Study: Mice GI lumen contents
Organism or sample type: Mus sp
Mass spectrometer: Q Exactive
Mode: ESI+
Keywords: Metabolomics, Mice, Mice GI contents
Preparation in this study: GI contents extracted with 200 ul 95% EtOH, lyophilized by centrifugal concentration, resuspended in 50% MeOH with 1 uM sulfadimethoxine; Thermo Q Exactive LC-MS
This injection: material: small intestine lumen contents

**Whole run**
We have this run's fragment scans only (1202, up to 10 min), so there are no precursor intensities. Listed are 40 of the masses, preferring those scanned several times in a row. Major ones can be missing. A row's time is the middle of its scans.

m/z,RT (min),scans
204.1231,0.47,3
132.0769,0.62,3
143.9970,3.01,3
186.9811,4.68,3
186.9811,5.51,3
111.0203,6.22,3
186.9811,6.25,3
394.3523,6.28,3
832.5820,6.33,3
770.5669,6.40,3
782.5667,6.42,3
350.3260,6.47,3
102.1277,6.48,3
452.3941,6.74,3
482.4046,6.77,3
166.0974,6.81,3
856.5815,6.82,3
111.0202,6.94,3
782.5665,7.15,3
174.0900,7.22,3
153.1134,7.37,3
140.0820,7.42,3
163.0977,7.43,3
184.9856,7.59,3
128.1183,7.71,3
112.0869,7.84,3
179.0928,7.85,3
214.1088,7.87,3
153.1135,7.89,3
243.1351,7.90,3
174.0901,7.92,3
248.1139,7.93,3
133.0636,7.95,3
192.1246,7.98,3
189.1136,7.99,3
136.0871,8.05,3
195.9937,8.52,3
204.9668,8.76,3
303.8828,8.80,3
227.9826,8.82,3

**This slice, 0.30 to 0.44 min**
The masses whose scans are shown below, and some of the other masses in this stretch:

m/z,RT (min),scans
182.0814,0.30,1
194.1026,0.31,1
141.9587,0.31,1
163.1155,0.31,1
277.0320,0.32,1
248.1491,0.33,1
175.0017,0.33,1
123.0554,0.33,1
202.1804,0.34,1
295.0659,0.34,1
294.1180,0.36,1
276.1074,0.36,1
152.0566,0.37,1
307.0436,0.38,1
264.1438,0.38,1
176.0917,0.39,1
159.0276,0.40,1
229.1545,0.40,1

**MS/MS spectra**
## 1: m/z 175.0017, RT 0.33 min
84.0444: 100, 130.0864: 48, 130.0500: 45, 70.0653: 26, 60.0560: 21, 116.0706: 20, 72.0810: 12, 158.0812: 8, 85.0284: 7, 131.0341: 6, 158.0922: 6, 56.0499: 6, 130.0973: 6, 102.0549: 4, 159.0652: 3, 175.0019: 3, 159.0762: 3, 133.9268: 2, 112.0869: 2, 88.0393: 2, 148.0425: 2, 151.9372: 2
Best ion formula, uncertain: C5H4KN4O+. Another ion of the same compound would help confirm this. Much of the strong signal is not assigned to this ion.

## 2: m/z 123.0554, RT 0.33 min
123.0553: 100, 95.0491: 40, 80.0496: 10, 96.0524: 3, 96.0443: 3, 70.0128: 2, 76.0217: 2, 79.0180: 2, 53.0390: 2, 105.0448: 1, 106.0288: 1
Composition C6H7N2O+; not identified further.

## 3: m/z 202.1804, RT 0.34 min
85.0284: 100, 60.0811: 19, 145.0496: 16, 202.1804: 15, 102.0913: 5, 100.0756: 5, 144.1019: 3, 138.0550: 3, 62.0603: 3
Best ion formula, uncertain: C11H24NO2+.
Fragment ions:
- m/z 60.0811 C3H10N+
- m/z 85.0284 C4H5O2+
- m/z 100.0756 C5H10NO+
- m/z 102.0913 C5H12NO+
- m/z 202.1804 C11H24NO2+ (precursor)

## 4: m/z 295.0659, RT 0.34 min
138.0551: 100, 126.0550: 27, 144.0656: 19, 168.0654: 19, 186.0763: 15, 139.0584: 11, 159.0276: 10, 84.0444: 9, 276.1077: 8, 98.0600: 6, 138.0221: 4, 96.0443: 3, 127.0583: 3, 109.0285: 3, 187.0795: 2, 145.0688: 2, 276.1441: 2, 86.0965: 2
Best ion formula, uncertain: C10H8N8NaO2+. A better scan would help confirm this.

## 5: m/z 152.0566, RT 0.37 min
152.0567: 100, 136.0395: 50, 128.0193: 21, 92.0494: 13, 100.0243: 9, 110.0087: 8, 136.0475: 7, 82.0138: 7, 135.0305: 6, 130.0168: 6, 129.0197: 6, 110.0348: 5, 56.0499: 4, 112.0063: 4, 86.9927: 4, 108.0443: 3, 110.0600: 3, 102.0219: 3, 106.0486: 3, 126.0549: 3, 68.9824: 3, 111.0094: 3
Composition C5H6N5O+; not identified further.

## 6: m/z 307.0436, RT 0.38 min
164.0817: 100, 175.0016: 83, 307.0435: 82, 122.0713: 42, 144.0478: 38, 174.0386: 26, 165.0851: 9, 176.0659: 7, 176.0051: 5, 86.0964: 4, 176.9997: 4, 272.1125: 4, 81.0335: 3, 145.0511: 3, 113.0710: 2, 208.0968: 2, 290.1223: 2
[M+K]+ of C10H12N4O5, probably Inosine, O=c1nc[nH]c2c1ncn2C1OC(CO)C(O)C1O. A better scan would help confirm this.
Fragment ions:
- m/z 122.0713 C6H8N3+
- m/z 164.0817 C8H10N3O+
- m/z 174.0386 C4H6N4O4+•
- m/z 175.0016 C5H4KN4O+
- m/z 176.0659 C5H10N3O4+
- m/z 307.0435 C10H12KN4O5+ (precursor)
Chance of each structure for C10H12N4O5 [M+K]+:
- Inosine, O=c1nc[nH]c2c1ncn2C1OC(CO)C(O)C1O 80%
- none of these 20%

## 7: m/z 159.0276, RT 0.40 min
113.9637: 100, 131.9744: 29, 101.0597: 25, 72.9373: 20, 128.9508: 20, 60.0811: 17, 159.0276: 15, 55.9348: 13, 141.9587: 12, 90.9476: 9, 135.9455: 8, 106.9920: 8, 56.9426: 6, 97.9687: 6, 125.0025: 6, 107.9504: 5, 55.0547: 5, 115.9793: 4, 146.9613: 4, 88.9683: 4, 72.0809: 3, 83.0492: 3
Reads as inorganic or metal-containing ion.

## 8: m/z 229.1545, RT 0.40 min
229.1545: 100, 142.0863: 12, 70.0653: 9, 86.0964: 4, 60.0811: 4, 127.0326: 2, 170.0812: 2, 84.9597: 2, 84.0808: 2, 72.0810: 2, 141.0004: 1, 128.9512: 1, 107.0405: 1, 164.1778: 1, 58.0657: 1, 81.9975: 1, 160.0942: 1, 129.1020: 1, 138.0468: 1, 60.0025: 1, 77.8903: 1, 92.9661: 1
C11H21N2O3+; most likely C11H20N2O3 as [M+H]+. No structure assigned.
Fragment ions:
- m/z 58.0657 C3H8N+
- m/z 60.0811 C3H10N+
- m/z 70.0653 C4H8N+
- m/z 72.0810 C4H10N+
- m/z 84.0808 C5H10N+
- m/z 86.0964 C5H12N+
- m/z 129.1020 C6H13N2O+
- m/z 142.0863 C7H12NO2+
- m/z 170.0812 C8H12NO3+
- m/z 229.1545 C11H21N2O3+ (precursor)

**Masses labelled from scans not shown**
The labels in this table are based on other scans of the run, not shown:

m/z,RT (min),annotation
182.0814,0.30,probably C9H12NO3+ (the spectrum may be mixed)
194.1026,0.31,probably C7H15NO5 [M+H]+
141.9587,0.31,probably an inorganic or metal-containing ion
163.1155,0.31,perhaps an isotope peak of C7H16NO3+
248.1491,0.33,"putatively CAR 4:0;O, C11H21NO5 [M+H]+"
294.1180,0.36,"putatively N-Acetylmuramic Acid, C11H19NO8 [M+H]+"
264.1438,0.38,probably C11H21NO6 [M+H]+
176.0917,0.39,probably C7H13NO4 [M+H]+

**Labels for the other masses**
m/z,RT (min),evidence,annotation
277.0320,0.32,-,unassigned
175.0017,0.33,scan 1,tentatively C5H4KN4O+ (the spectrum may be mixed)
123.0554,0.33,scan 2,probably C6H7N2O+
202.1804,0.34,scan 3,tentatively C11H24NO2+
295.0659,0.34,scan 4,tentatively C10H8N8NaO2+
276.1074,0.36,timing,probably [M+H-H2O]+ of the molecule that gives 294.1180 (putatively N-Acetylmuramic Acid)
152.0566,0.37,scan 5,probably C5H6N5O+
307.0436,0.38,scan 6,"likely Inosine, C10H12N4O5 [M+K]+"
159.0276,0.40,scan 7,probably an inorganic or metal-containing ion
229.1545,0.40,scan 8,probably C11H20N2O3 [M+H]+

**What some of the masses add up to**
- At 0.36 min, 2 masses probably come from one molecule, putatively N-Acetylmuramic Acid (C11H19NO8): 294.1180 [M+H]+ and 276.1074 [M+H-H2O]+.